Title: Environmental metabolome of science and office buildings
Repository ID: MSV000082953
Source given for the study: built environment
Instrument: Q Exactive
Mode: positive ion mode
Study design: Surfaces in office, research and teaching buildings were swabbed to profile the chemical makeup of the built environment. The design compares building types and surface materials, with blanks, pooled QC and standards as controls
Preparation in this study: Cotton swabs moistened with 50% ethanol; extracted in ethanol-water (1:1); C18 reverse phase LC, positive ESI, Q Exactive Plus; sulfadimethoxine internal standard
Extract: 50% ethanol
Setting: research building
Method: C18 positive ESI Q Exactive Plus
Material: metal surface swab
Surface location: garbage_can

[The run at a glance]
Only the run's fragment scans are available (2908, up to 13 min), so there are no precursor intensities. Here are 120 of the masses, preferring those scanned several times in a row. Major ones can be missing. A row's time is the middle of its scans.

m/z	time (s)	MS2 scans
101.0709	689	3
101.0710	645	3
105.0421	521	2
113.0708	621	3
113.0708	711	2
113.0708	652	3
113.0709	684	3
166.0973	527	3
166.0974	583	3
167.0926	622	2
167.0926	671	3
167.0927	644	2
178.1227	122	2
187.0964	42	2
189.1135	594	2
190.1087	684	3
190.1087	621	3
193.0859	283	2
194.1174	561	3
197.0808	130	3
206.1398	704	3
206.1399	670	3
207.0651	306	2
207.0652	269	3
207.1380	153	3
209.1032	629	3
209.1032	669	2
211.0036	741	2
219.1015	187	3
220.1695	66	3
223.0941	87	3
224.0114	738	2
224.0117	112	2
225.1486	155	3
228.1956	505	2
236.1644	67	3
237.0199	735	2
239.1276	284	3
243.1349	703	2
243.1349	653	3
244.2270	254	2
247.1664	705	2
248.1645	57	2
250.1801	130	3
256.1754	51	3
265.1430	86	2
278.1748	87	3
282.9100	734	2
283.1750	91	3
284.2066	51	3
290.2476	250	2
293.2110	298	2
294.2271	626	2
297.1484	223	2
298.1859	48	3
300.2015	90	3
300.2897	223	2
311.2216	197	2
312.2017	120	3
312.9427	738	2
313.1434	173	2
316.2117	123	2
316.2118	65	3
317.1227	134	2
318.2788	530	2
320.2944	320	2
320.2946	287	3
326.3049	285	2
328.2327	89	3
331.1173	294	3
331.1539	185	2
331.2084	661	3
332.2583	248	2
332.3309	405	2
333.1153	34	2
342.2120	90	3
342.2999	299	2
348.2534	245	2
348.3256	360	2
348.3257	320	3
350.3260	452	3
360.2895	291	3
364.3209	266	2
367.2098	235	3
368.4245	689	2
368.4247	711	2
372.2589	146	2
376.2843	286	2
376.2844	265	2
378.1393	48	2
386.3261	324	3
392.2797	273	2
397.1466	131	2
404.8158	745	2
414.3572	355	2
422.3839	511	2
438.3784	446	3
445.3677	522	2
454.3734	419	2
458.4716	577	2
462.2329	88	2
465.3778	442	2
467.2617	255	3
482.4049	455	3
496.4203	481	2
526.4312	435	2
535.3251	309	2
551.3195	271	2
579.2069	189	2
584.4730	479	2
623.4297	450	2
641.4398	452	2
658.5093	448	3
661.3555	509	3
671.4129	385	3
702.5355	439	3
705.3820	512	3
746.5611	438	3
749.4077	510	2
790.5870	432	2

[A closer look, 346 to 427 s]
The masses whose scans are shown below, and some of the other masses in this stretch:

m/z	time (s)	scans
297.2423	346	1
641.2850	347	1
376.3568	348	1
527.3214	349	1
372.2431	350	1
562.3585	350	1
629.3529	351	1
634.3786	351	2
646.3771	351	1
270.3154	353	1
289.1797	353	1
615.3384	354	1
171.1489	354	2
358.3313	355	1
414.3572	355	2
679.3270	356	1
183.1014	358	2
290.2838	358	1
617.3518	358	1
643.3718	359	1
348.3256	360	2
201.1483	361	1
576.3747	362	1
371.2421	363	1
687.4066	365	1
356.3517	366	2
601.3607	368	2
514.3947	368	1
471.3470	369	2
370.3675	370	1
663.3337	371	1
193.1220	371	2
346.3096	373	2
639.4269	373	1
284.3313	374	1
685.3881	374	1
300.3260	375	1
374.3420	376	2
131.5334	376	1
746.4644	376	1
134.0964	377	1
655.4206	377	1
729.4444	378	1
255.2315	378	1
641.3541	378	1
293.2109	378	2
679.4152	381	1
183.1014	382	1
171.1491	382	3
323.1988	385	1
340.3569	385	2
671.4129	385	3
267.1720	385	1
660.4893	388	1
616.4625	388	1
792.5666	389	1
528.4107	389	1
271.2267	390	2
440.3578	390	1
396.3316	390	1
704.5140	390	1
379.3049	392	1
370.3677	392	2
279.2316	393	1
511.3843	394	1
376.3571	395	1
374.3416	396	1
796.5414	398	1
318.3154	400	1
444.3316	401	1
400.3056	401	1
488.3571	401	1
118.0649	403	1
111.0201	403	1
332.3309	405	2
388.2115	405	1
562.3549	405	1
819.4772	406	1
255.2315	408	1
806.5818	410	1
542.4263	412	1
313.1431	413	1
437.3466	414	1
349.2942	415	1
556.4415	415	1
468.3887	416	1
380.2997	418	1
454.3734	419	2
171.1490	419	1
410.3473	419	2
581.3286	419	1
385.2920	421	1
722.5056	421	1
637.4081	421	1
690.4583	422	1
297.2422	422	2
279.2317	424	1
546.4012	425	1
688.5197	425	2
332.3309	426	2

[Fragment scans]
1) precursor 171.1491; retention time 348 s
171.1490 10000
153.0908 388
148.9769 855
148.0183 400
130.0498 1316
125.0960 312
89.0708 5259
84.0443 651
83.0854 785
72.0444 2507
Ion C9H19N2O+, likely [M+H]+ of C9H18N2O; structure open.
Structure candidates for C9H18N2O [M+H]+, most likely first:
14% 3-Cyclohexyl-1,1-dimethylurea, CN(C)C(=O)NC1CCCCC1
86% not listed
Annotated peaks:
m/z 171.1490 C9H19N2O+ (precursor)
m/z 125.0960 C8H13O+ (loss of CH6N2)
m/z 89.0708 C3H9N2O+ (loss of C6H10)
m/z 84.0443 C4H6NO+ (loss of C5H13N)
m/z 83.0854 C6H11+ (loss of C3H8N2O)
m/z 72.0444 C3H6NO+ (loss of C6H13N)

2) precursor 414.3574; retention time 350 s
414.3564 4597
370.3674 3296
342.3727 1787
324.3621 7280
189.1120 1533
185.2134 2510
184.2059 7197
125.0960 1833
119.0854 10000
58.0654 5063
Best ion formula, uncertain: C24H48NO4+.
Annotated peaks:
m/z 414.3564 C24H48NO4+ (precursor)
m/z 370.3674 C23H48NO2+ (loss of CO2)
m/z 342.3727 C22H48NO+ (loss of C2O3)
m/z 324.3621 C22H46N+ (loss of C2H2O4)
m/z 189.1120 C9H17O4+
m/z 184.2059 C12H26N+
m/z 125.0960 C8H13O+
m/z 119.0854 C9H11+
m/z 58.0654 C3H8N+

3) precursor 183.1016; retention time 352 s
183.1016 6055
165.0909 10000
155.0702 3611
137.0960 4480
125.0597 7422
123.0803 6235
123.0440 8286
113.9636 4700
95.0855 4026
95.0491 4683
Ion formula C10H15O3+; adduct and structure open.
Annotated peaks:
m/z 183.1016 C10H15O3+ (precursor)
m/z 165.0909 C10H13O2+ (loss of H2O)
m/z 155.0702 C8H11O3+ (loss of C2H4)
m/z 137.0960 C9H13O+ (loss of CH2O2)
m/z 125.0597 C7H9O2+ (loss of C3H6O)
m/z 123.0803 C8H11O+ (loss of C2H4O2)
m/z 123.0440 C7H7O2+ (loss of C3H8O)
m/z 95.0855 C7H11+ (loss of C3H4O3)
m/z 95.0491 C6H7O+ (loss of C4H8O2)

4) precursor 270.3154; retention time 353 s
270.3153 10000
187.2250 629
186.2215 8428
Ion formula C18H40N+; adduct and structure open. Class: Organonitrogen compounds.
Annotated peaks:
m/z 270.3153 C18H40N+ (precursor)
m/z 186.2215 C12H28N+ (loss of C6H12)

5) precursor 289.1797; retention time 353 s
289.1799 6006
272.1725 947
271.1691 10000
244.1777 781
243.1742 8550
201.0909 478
Ion C18H25O3+, likely [M+H]+ of C18H24O3; structure open.
Annotated peaks:
m/z 289.1799 C18H25O3+ (precursor)
m/z 271.1691 C18H23O2+ (loss of H2O)
m/z 243.1742 C17H23O+ (loss of CH2O2)
m/z 201.0909 C13H13O2+ (loss of C5H12O)

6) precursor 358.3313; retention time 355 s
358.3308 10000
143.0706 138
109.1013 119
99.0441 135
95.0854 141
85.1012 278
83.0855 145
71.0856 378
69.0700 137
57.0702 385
Ion formula C21H44NO3+; adduct and structure open.
Annotated peaks:
m/z 358.3308 C21H44NO3+ (precursor)
m/z 143.0706 C7H11O3+
m/z 109.1013 C8H13+
m/z 99.0441 C5H7O2+
m/z 95.0854 C7H11+
m/z 85.1012 C6H13+
m/z 83.0855 C6H11+
m/z 71.0856 C5H11+
m/z 69.0700 C5H9+
m/z 57.0702 C4H9+

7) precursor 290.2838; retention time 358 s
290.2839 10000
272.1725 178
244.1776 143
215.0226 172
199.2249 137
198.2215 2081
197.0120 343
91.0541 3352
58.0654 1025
[M]+ of C20H36N; probably benzyl-dimethyl-undecylazanium, CCCCCCCCCCC[N+](C)(C)Cc1ccccc1 or a near isomer. Class: Benzene and substituted derivatives.
Annotated peaks:
m/z 290.2839 C20H36N+ (precursor)
m/z 198.2215 C13H28N+ (loss of C7H8)
m/z 91.0541 C7H7+ (loss of C13H29N)
m/z 58.0654 C3H8N+

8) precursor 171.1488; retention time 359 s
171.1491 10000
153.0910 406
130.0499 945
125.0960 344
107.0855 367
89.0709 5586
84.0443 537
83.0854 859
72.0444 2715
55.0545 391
Ion C9H19N2O+, likely [M+H]+ of C9H18N2O; structure open.
Structure candidates for C9H18N2O [M+H]+, most likely first:
14% 3-Cyclohexyl-1,1-dimethylurea, CN(C)C(=O)NC1CCCCC1
86% not listed
Annotated peaks:
m/z 171.1491 C9H19N2O+ (precursor)
m/z 125.0960 C8H13O+ (loss of CH6N2)
m/z 107.0855 C8H11+
m/z 89.0709 C3H9N2O+ (loss of C6H10)
m/z 84.0443 C4H6NO+ (loss of C5H13N)
m/z 83.0854 C6H11+ (loss of C3H8N2O)
m/z 72.0444 C3H6NO+ (loss of C6H13N)
m/z 55.0545 C4H7+ (loss of C5H12N2O)

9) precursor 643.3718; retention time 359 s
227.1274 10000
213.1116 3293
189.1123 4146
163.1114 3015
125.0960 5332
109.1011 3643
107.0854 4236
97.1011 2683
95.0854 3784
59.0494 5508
Small ions: 163.1114 C11H15O+, 125.0960 C8H13O+, 109.1011 C8H13+, 107.0854 C8H11+, 97.1011 C7H13+, 95.0854 C7H11+, 59.0494 C3H7O+. No formula scored well. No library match.

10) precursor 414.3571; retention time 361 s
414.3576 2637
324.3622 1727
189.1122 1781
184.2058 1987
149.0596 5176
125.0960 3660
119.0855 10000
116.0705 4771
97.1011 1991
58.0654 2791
Best ion formula, uncertain: C24H48NO4+.
Annotated peaks:
m/z 414.3576 C24H48NO4+ (precursor)
m/z 324.3622 C22H46N+ (loss of C2H2O4)
m/z 189.1122 C9H17O4+
m/z 184.2058 C12H26N+
m/z 149.0596 C9H9O2+
m/z 125.0960 C8H13O+
m/z 119.0855 C9H11+
m/z 116.0705 C5H10NO2+
m/z 97.1011 C7H13+
m/z 58.0654 C3H8N+

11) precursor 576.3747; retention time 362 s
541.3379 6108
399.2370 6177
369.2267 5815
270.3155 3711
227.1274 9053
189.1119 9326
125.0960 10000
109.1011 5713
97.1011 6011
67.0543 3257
Ion formula C29H54NO10+; adduct and structure open.
Annotated peaks:
m/z 541.3379 C29H49O9+ (loss of H2O + NH3)
m/z 399.2370 C21H35O7+ (loss of C8H19NO3)
m/z 369.2267 C20H33O6+
m/z 270.3155 C18H40N+
m/z 227.1274 C12H19O4+
m/z 189.1119 C9H17O4+
m/z 125.0960 C8H13O+
m/z 109.1011 C8H13+
m/z 97.1011 C7H13+
m/z 67.0543 C5H7+

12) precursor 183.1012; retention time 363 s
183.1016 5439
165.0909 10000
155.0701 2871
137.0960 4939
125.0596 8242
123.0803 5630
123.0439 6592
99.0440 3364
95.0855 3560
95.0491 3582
Ion formula C10H15O3+; adduct and structure open.
Annotated peaks:
m/z 183.1016 C10H15O3+ (precursor)
m/z 165.0909 C10H13O2+ (loss of H2O)
m/z 155.0701 C8H11O3+ (loss of C2H4)
m/z 137.0960 C9H13O+ (loss of CH2O2)
m/z 125.0596 C7H9O2+ (loss of C3H6O)
m/z 123.0803 C8H11O+ (loss of C2H4O2)
m/z 123.0439 C7H7O2+ (loss of C3H8O)
m/z 99.0440 C5H7O2+ (loss of C5H8O)
m/z 95.0855 C7H11+ (loss of C3H4O3)
m/z 95.0491 C6H7O+ (loss of C4H8O2)

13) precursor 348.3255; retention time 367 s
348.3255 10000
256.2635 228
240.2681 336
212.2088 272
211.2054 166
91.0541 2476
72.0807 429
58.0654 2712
Ion formula C23H42NO+; adduct and structure open. Class: Benzene and substituted derivatives.
Annotated peaks:
m/z 348.3255 C23H42NO+ (precursor)
m/z 256.2635 C16H34NO+ (loss of C7H8)
m/z 240.2681 C16H34N+ (loss of C7H8O)
m/z 211.2054 C14H27O+ (loss of C9H15N)
m/z 91.0541 C7H7+
m/z 72.0807 C4H10N+
m/z 58.0654 C3H8N+

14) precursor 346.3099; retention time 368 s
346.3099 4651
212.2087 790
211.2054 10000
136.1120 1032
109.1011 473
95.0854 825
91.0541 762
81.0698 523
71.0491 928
Ion C23H40NO+, likely [M]+ of C23H40NO; structure open.
Structure candidates for C23H40NO [M]+, most likely first:
17% CCCCCCCCCCC(=O)CCC[N+](C)(C)Cc1ccccc1 (in silico)
83% not listed
Annotated peaks:
m/z 346.3099 C23H40NO+ (precursor)
m/z 211.2054 C14H27O+ (loss of C9H13N)
m/z 136.1120 C9H14N+
m/z 109.1011 C8H13+
m/z 95.0854 C7H11+
m/z 91.0541 C7H7+
m/z 81.0698 C6H9+
m/z 71.0491 C4H7O+

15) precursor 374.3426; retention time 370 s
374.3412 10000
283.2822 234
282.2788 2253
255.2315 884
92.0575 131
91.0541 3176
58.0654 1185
Ion C25H44NO+, likely [M]+ of C25H44NO; structure open.
Structure candidates for C25H44NO [M]+, most likely first:
16% benzyl-hexadecanoyl-dimethylazanium, CCCCCCCCCCCCCCCC(=O)[N+](C)(C)Cc1ccccc1
14% CC(=O)CCCCCCCCCCCCCC[N+](C)(C)Cc1ccccc1 (in silico)
70% not listed
Annotated peaks:
m/z 374.3412 C25H44NO+ (precursor)
m/z 282.2788 C18H36NO+ (loss of C7H8)
m/z 91.0541 C7H7+
m/z 58.0654 C3H8N+

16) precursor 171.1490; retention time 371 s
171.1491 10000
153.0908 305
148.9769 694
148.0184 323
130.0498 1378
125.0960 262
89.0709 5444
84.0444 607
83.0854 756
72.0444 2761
Ion C9H19N2O+, likely [M+H]+ of C9H18N2O; structure open.
Structure candidates for C9H18N2O [M+H]+, most likely first:
14% 3-Cyclohexyl-1,1-dimethylurea, CN(C)C(=O)NC1CCCCC1
86% not listed
Annotated peaks:
m/z 171.1491 C9H19N2O+ (precursor)
m/z 125.0960 C8H13O+ (loss of CH6N2)
m/z 89.0709 C3H9N2O+ (loss of C6H10)
m/z 84.0444 C4H6NO+ (loss of C5H13N)
m/z 83.0854 C6H11+ (loss of C3H8N2O)
m/z 72.0444 C3H6NO+ (loss of C6H13N)

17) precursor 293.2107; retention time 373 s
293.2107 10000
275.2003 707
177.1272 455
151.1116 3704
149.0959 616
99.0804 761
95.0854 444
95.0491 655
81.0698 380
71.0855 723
Ion formula C18H29O3+; adduct and structure open.
Annotated peaks:
m/z 293.2107 C18H29O3+ (precursor)
m/z 275.2003 C18H27O2+ (loss of H2O)
m/z 177.1272 C12H17O+ (loss of C6H12O2)
m/z 151.1116 C10H15O+ (loss of C8H14O2)
m/z 149.0959 C10H13O+ (loss of C8H16O2)
m/z 99.0804 C6H11O+ (loss of C12H18O2)
m/z 95.0854 C7H11+ (loss of C11H18O3)
m/z 95.0491 C6H7O+ (loss of C12H22O2)
m/z 81.0698 C6H9+
m/z 71.0855 C5H11+

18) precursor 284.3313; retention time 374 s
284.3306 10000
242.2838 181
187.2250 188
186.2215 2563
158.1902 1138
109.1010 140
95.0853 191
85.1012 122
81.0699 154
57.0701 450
Best ion formula, uncertain: C19H42N+.
Annotated peaks:
m/z 284.3306 C19H42N+ (precursor)
m/z 242.2838 C16H36N+ (loss of C3H6)
m/z 186.2215 C12H28N+ (loss of C7H14)
m/z 158.1902 C10H24N+ (loss of C9H18)
m/z 85.1012 C6H13+ (loss of C13H29N)
m/z 57.0701 C4H9+

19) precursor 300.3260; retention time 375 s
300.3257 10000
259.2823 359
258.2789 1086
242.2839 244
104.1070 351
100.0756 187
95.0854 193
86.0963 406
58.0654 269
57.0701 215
Ion formula C19H42NO+; adduct and structure open.
Structure candidates for C19H42NO [M]+, most likely first:
19% 2-hydroxypropyl-dimethyl-tetradecylazanium, CCCCCCCCCCCCCC[N+](C)(C)CC(C)O
81% not listed
Annotated peaks:
m/z 300.3257 C19H42NO+ (precursor)
m/z 258.2789 C16H36NO+ (loss of C3H6)
m/z 242.2839 C16H36N+ (loss of C3H6O)
m/z 104.1070 C5H14NO+ (loss of C14H28)
m/z 95.0854 C7H11+
m/z 86.0963 C5H12N+
m/z 58.0654 C3H8N+
m/z 57.0701 C4H9+

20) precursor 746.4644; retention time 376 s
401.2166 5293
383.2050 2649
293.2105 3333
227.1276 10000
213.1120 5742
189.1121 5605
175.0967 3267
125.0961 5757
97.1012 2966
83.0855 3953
Small ions: 125.0961 C8H13O+, 97.1012 C7H13+, 83.0855 C6H11+. Ranked ion formulas (unconfirmed): C45H64NO8+, score 0.11. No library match.

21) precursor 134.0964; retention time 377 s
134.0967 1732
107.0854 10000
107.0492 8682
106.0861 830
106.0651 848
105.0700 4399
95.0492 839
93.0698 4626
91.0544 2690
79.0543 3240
Ion formula C9H12N+; adduct and structure open.
Annotated peaks:
m/z 134.0967 C9H12N+ (precursor)
m/z 107.0854 C8H11+ (loss of HCN)
m/z 106.0651 C7H8N+ (loss of C2H4)
m/z 105.0700 C8H9+ (loss of CH3N)
m/z 93.0698 C7H9+ (loss of C2H3N)
m/z 91.0544 C7H7+ (loss of C2H5N)
m/z 79.0543 C6H7+ (loss of C3H5N)

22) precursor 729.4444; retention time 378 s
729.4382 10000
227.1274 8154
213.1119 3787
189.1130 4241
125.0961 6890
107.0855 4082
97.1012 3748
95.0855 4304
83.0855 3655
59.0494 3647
Small ions: 125.0961 C8H13O+, 107.0855 C8H11+, 97.1012 C7H13+, 95.0855 C7H11+, 83.0855 C6H11+, 59.0494 C3H7O+. No formula scored well. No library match.

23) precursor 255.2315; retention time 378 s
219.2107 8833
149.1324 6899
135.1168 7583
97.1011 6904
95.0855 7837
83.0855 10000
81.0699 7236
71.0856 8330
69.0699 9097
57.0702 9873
Ion formula C16H31O2+; adduct and structure open. Class: Fatty Acyls.
Annotated peaks:
m/z 219.2107 C16H27+ (loss of 2 H2O)
m/z 135.1168 C10H15+
m/z 97.1011 C7H13+ (loss of C9H18O2)
m/z 95.0855 C7H11+ (loss of C9H20O2)
m/z 83.0855 C6H11+ (loss of C10H20O2)
m/z 81.0699 C6H9+ (loss of C10H22O2)
m/z 71.0856 C5H11+ (loss of C11H20O2)
m/z 69.0699 C5H9+ (loss of C11H22O2)
m/z 57.0702 C4H9+ (loss of C12H22O2)

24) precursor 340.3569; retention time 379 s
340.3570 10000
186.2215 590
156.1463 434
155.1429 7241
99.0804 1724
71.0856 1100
Ion formula C22H46NO+; adduct and structure open.
Annotated peaks:
m/z 340.3570 C22H46NO+ (precursor)
m/z 186.2215 C12H28N+ (loss of C10H18O)
m/z 155.1429 C10H19O+ (loss of C12H27N)
m/z 99.0804 C6H11O+
m/z 71.0856 C5H11+

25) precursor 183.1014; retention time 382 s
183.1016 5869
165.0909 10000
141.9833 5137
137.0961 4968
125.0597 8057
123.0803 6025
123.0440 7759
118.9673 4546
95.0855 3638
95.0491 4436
Ion formula C10H15O3+; adduct and structure open.
Annotated peaks:
m/z 183.1016 C10H15O3+ (precursor)
m/z 165.0909 C10H13O2+ (loss of H2O)
m/z 137.0961 C9H13O+ (loss of CH2O2)
m/z 125.0597 C7H9O2+ (loss of C3H6O)
m/z 123.0803 C8H11O+ (loss of C2H4O2)
m/z 123.0440 C7H7O2+ (loss of C3H8O)
m/z 95.0855 C7H11+ (loss of C3H4O3)
m/z 95.0491 C6H7O+ (loss of C4H8O2)

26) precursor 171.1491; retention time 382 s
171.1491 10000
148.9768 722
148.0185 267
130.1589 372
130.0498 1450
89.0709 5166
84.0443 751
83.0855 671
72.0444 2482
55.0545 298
Ion C9H19N2O+, likely [M+H]+ of C9H18N2O; structure open.
Structure candidates for C9H18N2O [M+H]+, most likely first:
14% 3-Cyclohexyl-1,1-dimethylurea, CN(C)C(=O)NC1CCCCC1
86% not listed
Annotated peaks:
m/z 171.1491 C9H19N2O+ (precursor)
m/z 89.0709 C3H9N2O+ (loss of C6H10)
m/z 84.0443 C4H6NO+ (loss of C5H13N)
m/z 83.0855 C6H11+ (loss of C3H8N2O)
m/z 72.0444 C3H6NO+ (loss of C6H13N)
m/z 55.0545 C4H7+ (loss of C5H12N2O)

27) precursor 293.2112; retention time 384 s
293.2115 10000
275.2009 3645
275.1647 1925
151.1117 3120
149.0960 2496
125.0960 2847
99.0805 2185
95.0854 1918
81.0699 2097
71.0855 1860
Ion formula C18H29O3+; adduct and structure open. Class: Fatty Acyls.
Annotated peaks:
m/z 293.2115 C18H29O3+ (precursor)
m/z 275.2009 C18H27O2+ (loss of H2O)
m/z 151.1117 C10H15O+ (loss of C8H14O2)
m/z 149.0960 C10H13O+ (loss of C8H16O2)
m/z 125.0960 C8H13O+ (loss of C10H16O2)
m/z 99.0805 C6H11O+ (loss of C12H18O2)
m/z 95.0854 C7H11+ (loss of C11H18O3)
m/z 81.0699 C6H9+
m/z 71.0855 C5H11+

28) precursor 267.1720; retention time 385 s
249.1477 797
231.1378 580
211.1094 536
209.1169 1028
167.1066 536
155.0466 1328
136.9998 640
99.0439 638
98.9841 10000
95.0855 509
Ion C12H28O4P+, likely [M+H]+ of C12H27O4P; structure open.
Annotated peaks:
m/z 211.1094 C8H20O4P+ (loss of C4H8)
m/z 155.0466 C4H12O4P+ (loss of C8H16)
m/z 98.9841 H4O4P+ (loss of C12H24)
m/z 95.0855 C7H11+

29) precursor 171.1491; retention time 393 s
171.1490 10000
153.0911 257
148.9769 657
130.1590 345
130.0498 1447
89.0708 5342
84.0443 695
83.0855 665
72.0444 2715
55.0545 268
Ion C9H19N2O+, likely [M+H]+ of C9H18N2O; structure open.
Structure candidates for C9H18N2O [M+H]+, most likely first:
14% 3-Cyclohexyl-1,1-dimethylurea, CN(C)C(=O)NC1CCCCC1
86% not listed
Annotated peaks:
m/z 171.1490 C9H19N2O+ (precursor)
m/z 89.0708 C3H9N2O+ (loss of C6H10)
m/z 84.0443 C4H6NO+ (loss of C5H13N)
m/z 83.0855 C6H11+ (loss of C3H8N2O)
m/z 72.0444 C3H6NO+ (loss of C6H13N)
m/z 55.0545 C4H7+ (loss of C5H12N2O)

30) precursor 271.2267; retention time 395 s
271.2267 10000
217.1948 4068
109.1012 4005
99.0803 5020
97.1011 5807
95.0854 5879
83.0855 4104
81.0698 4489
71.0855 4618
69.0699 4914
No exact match. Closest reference: 8-hydroxy-8-(3-octyloxiran-2-yl)octanoic acid, CCCCCCCCC1OC1C(O)CCCCCCC(=O)O ([M+H-H2O]+ 297.2424), shifted by -26.0157 (-C2H2). That gives C16H31O3+. The link is tentative.
Annotated peaks:
m/z 271.2267 C16H31O3+ (precursor)
m/z 217.1948 C16H25+ (loss of 3 H2O)
m/z 109.1012 C8H13+ (loss of C8H18O3)
m/z 99.0803 C6H11O+ (loss of C10H20O2)
m/z 97.1011 C7H13+ (loss of C9H18O3)
m/z 95.0854 C7H11+ (loss of C9H20O3)
m/z 83.0855 C6H11+ (loss of C10H20O3)
m/z 81.0698 C6H9+ (loss of C10H22O3)
m/z 71.0855 C5H11+
m/z 69.0699 C5H9+

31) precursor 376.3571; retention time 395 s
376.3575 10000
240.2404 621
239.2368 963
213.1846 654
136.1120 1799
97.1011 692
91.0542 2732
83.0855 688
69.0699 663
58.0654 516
Ion formula C25H46NO+; adduct and structure open. Class: Benzene and substituted derivatives. Possibly formed in the source.
Annotated peaks:
m/z 376.3575 C25H46NO+ (precursor)
m/z 239.2368 C16H31O+ (loss of C9H15N)
m/z 136.1120 C9H14N+
m/z 97.1011 C7H13+
m/z 91.0542 C7H7+
m/z 83.0855 C6H11+
m/z 69.0699 C5H9+
m/z 58.0654 C3H8N+

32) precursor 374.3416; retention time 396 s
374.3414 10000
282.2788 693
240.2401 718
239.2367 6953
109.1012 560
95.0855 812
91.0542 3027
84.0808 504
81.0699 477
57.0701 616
Ion C25H44NO+, likely [M]+ of C25H44NO; structure open.
Structure candidates for C25H44NO [M]+, most likely first:
11% CCCCCCCCCCCC(=O)CCCC[N+](C)(C)Cc1ccccc1 (in silico)
89% not listed
Annotated peaks:
m/z 374.3414 C25H44NO+ (precursor)
m/z 282.2788 C18H36NO+ (loss of C7H8)
m/z 239.2367 C16H31O+ (loss of C9H13N)
m/z 109.1012 C8H13+
m/z 95.0855 C7H11+
m/z 91.0542 C7H7+
m/z 84.0808 C5H10N+
m/z 81.0699 C6H9+
m/z 57.0701 C4H9+

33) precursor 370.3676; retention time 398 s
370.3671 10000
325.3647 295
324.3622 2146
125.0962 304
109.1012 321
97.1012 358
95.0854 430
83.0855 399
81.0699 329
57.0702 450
Ion C23H48NO2+, likely [M+H]+ of C23H47NO2; structure open.
Annotated peaks:
m/z 370.3671 C23H48NO2+ (precursor)
m/z 324.3622 C22H46N+ (loss of CH2O2)
m/z 125.0962 C8H13O+
m/z 109.1012 C8H13+
m/z 97.1012 C7H13+
m/z 95.0854 C7H11+
m/z 83.0855 C6H11+
m/z 81.0699 C6H9+
m/z 57.0702 C4H9+

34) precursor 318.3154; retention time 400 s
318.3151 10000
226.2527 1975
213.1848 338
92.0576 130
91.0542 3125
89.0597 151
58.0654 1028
[M]+ of C22H40N; probably Benzalkonium, CCCCCCCCCCCCC[N+](C)(C)Cc1ccccc1 or a near isomer. Class: Benzene and substituted derivatives.
Annotated peaks:
m/z 318.3151 C22H40N+ (precursor)
m/z 226.2527 C15H32N+ (loss of C7H8)
m/z 91.0542 C7H7+
m/z 58.0654 C3H8N+

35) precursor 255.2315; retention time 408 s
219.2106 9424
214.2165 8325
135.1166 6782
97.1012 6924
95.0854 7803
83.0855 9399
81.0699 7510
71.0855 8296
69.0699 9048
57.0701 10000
Ion formula C16H31O2+; adduct and structure open.
Annotated peaks:
m/z 219.2106 C16H27+ (loss of 2 H2O)
m/z 135.1166 C10H15+
m/z 97.1012 C7H13+ (loss of C9H18O2)
m/z 95.0854 C7H11+ (loss of C9H20O2)
m/z 83.0855 C6H11+ (loss of C10H20O2)
m/z 81.0699 C6H9+ (loss of C10H22O2)
m/z 71.0855 C5H11+ (loss of C11H20O2)
m/z 69.0699 C5H9+ (loss of C11H22O2)
m/z 57.0701 C4H9+ (loss of C12H22O2)

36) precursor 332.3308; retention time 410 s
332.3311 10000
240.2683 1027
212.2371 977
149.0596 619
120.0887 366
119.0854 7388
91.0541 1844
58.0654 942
Best ion formula, uncertain: C23H42N+.
Annotated peaks:
m/z 332.3311 C23H42N+ (precursor)
m/z 240.2683 C16H34N+ (loss of C7H8)
m/z 212.2371 C14H30N+ (loss of C9H12)
m/z 119.0854 C9H11+
m/z 91.0541 C7H7+
m/z 58.0654 C3H8N+

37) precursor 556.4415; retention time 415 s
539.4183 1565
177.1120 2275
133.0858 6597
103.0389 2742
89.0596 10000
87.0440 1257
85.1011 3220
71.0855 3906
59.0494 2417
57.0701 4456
Ion formula C28H62NO9+; adduct and structure open. Class: Organooxygen compounds.
Annotated peaks:
m/z 177.1120 C8H17O4+
m/z 133.0858 C6H13O3+
m/z 103.0389 C4H7O3+
m/z 89.0596 C4H9O2+
m/z 87.0440 C4H7O2+
m/z 85.1011 C6H13+
m/z 71.0855 C5H11+
m/z 59.0494 C3H7O+
m/z 57.0701 C4H9+

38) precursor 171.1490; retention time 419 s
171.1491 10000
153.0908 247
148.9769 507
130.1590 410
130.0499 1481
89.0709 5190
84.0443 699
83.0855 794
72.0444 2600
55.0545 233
Ion C9H19N2O+, likely [M+H]+ of C9H18N2O; structure open.
Structure candidates for C9H18N2O [M+H]+, most likely first:
14% 3-Cyclohexyl-1,1-dimethylurea, CN(C)C(=O)NC1CCCCC1
86% not listed
Annotated peaks:
m/z 171.1491 C9H19N2O+ (precursor)
m/z 89.0709 C3H9N2O+ (loss of C6H10)
m/z 84.0443 C4H6NO+ (loss of C5H13N)
m/z 83.0855 C6H11+ (loss of C3H8N2O)
m/z 72.0444 C3H6NO+ (loss of C6H13N)
m/z 55.0545 C4H7+ (loss of C5H12N2O)

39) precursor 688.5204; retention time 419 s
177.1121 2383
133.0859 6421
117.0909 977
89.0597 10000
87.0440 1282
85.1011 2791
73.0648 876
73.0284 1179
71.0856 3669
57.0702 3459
Ion formula C34H74NO12+; adduct and structure open.
Annotated peaks:
m/z 177.1121 C8H17O4+
m/z 133.0859 C6H13O3+
m/z 117.0909 C6H13O2+
m/z 89.0597 C4H9O2+
m/z 87.0440 C4H7O2+
m/z 85.1011 C6H13+
m/z 73.0648 C4H9O+
m/z 73.0284 C3H5O2+
m/z 71.0856 C5H11+
m/z 57.0702 C4H9+

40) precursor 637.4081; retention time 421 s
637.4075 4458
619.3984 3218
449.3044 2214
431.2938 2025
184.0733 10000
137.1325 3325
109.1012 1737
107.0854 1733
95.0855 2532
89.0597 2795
Neutral losses: H2O to 619.3984. Small ions: 137.1325 C10H17+, 109.1012 C8H13+, 107.0854 C8H11+, 95.0855 C7H11+, 89.0597 C4H9O2+. No formula scored well. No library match.

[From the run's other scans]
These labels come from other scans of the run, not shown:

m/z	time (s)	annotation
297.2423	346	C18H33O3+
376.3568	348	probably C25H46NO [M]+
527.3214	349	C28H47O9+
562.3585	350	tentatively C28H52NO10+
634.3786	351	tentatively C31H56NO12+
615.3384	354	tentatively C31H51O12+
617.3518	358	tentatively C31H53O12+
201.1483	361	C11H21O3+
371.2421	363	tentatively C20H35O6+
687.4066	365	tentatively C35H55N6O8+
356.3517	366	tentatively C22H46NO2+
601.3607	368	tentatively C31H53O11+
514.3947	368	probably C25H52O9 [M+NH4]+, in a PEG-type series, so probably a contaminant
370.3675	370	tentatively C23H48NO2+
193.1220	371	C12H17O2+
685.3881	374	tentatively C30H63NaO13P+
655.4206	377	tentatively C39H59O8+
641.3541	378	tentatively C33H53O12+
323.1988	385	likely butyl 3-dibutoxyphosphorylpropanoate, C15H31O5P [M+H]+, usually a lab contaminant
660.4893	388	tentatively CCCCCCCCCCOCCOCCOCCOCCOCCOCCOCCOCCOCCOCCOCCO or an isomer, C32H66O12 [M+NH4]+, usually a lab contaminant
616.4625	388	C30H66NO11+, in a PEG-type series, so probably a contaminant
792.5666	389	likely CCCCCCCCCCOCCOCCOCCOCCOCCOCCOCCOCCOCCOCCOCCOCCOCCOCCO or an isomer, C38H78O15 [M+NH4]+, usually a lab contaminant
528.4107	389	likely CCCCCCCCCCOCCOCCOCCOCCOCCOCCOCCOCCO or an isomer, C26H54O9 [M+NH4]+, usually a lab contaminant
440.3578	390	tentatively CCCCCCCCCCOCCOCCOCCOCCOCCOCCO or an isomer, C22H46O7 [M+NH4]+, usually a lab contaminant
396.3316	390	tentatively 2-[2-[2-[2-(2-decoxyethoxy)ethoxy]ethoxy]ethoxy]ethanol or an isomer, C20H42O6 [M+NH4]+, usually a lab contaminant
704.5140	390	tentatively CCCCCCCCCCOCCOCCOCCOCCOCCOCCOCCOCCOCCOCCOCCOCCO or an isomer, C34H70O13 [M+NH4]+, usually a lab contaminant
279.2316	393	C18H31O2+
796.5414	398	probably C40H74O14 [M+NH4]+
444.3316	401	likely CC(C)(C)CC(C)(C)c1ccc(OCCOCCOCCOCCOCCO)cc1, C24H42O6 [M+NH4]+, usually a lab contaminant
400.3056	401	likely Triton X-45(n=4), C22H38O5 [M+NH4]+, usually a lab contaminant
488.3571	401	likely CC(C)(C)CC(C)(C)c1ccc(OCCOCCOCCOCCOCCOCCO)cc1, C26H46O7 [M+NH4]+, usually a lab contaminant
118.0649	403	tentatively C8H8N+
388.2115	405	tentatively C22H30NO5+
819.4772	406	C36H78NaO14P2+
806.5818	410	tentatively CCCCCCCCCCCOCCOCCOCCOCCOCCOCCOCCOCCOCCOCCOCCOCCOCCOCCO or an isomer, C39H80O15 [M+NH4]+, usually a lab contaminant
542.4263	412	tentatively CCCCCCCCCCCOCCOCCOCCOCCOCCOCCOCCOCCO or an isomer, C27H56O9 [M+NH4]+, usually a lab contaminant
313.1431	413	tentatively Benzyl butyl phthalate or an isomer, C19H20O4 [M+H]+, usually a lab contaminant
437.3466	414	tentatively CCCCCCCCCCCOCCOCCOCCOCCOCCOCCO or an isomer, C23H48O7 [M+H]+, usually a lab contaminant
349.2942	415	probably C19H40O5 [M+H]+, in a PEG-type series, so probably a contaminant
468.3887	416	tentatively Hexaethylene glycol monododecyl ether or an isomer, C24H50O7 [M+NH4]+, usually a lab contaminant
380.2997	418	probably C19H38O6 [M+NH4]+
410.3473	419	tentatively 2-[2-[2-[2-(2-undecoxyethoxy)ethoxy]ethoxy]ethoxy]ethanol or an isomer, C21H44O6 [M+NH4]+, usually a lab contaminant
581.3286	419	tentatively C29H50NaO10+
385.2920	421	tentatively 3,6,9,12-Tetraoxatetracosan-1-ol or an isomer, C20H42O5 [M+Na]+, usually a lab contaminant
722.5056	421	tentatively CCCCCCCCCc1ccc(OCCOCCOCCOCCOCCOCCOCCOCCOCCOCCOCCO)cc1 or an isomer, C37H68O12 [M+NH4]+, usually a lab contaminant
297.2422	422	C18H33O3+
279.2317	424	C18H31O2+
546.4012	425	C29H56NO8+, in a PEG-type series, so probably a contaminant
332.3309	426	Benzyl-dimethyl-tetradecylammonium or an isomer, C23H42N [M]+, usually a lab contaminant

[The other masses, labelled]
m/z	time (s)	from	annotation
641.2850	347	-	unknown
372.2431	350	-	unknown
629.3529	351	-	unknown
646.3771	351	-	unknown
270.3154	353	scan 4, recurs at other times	C18H40N+ (perhaps background, or a peak's tail)
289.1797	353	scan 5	probably C18H24O3 [M+H]+
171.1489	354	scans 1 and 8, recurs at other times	probably C9H18N2O [M+H]+ (perhaps background, or a peak's tail)
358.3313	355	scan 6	C21H44NO3+
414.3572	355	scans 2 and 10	tentatively C24H48NO4+
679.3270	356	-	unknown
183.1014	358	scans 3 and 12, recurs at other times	C10H15O3+ (perhaps background, or a peak's tail)
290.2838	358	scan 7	likely benzyl-dimethyl-undecylazanium or an isomer, C20H36N [M]+, usually a lab contaminant
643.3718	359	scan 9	unknown
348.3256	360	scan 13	C23H42NO+
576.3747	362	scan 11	C29H54NO10+
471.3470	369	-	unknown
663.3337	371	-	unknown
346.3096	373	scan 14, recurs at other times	probably C23H40NO [M]+ (perhaps background, or a peak's tail)
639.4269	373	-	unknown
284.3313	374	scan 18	tentatively C19H42N+
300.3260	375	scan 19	C19H42NO+
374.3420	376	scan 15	probably C25H44NO [M]+
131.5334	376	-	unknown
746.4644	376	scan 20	unknown
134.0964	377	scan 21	C9H12N+
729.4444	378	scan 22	unknown
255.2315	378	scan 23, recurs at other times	C16H31O2+ (perhaps background, or a peak's tail)
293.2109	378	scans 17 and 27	C18H29O3+
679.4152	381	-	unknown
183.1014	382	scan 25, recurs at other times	C10H15O3+ (perhaps background, or a peak's tail)
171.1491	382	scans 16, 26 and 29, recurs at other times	probably C9H18N2O [M+H]+ (perhaps background, or a peak's tail)
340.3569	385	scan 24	C22H46NO+
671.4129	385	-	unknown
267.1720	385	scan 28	probably C12H27O4P [M+H]+
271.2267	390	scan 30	C16H31O3+
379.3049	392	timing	probably [M+H]+ of the molecule that gives 396.3316 (C20H42O6), usually a lab contaminant
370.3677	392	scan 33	probably C23H47NO2 [M+H]+
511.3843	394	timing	probably [M+H]+ of the molecule that gives 528.4107 (likely CCCCCCCCCCOCCOCCOCCOCCOCCOCCOCCOCCO or an isomer), usually a lab contaminant
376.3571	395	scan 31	C25H46NO+
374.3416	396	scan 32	probably C25H44NO [M]+
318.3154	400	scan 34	likely Benzalkonium or an isomer, C22H40N [M]+, usually a lab contaminant
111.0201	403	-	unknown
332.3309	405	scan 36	tentatively C23H42N+
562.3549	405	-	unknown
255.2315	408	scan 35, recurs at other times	C16H31O2+ (perhaps background, or a peak's tail)
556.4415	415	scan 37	C28H62NO9+, in a PEG-type series, so probably a contaminant
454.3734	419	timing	probably [M+NH4]+ of the molecule that gives 437.3466 (tentatively CCCCCCCCCCCOCCOCCOCCOCCOCCOCCO or an isomer), usually a lab contaminant
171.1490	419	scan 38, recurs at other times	probably C9H18N2O [M+H]+ (perhaps background, or a peak's tail)
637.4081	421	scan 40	unknown
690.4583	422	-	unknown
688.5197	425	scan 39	C34H74NO12+

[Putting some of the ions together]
- At 389 s, 2 masses probably come from one molecule, likely CCCCCCCCCCOCCOCCOCCOCCOCCOCCOCCOCCO or an isomer (C26H54O9), usually a lab contaminant: 528.4107 [M+NH4]+ and 511.3843 [M+H]+.
- At 390 s, 2 masses probably come from one molecule, tentatively 2-[2-[2-[2-(2-decoxyethoxy)ethoxy]ethoxy]ethoxy]ethanol or an isomer (C20H42O6), usually a lab contaminant: 396.3316 [M+NH4]+ and 379.3049 [M+H]+.
- At 414 s, 2 masses probably come from one molecule, tentatively CCCCCCCCCCCOCCOCCOCCOCCOCCOCCO or an isomer (C23H48O7), usually a lab contaminant: 437.3466 [M+H]+ and 454.3734 [M+NH4]+.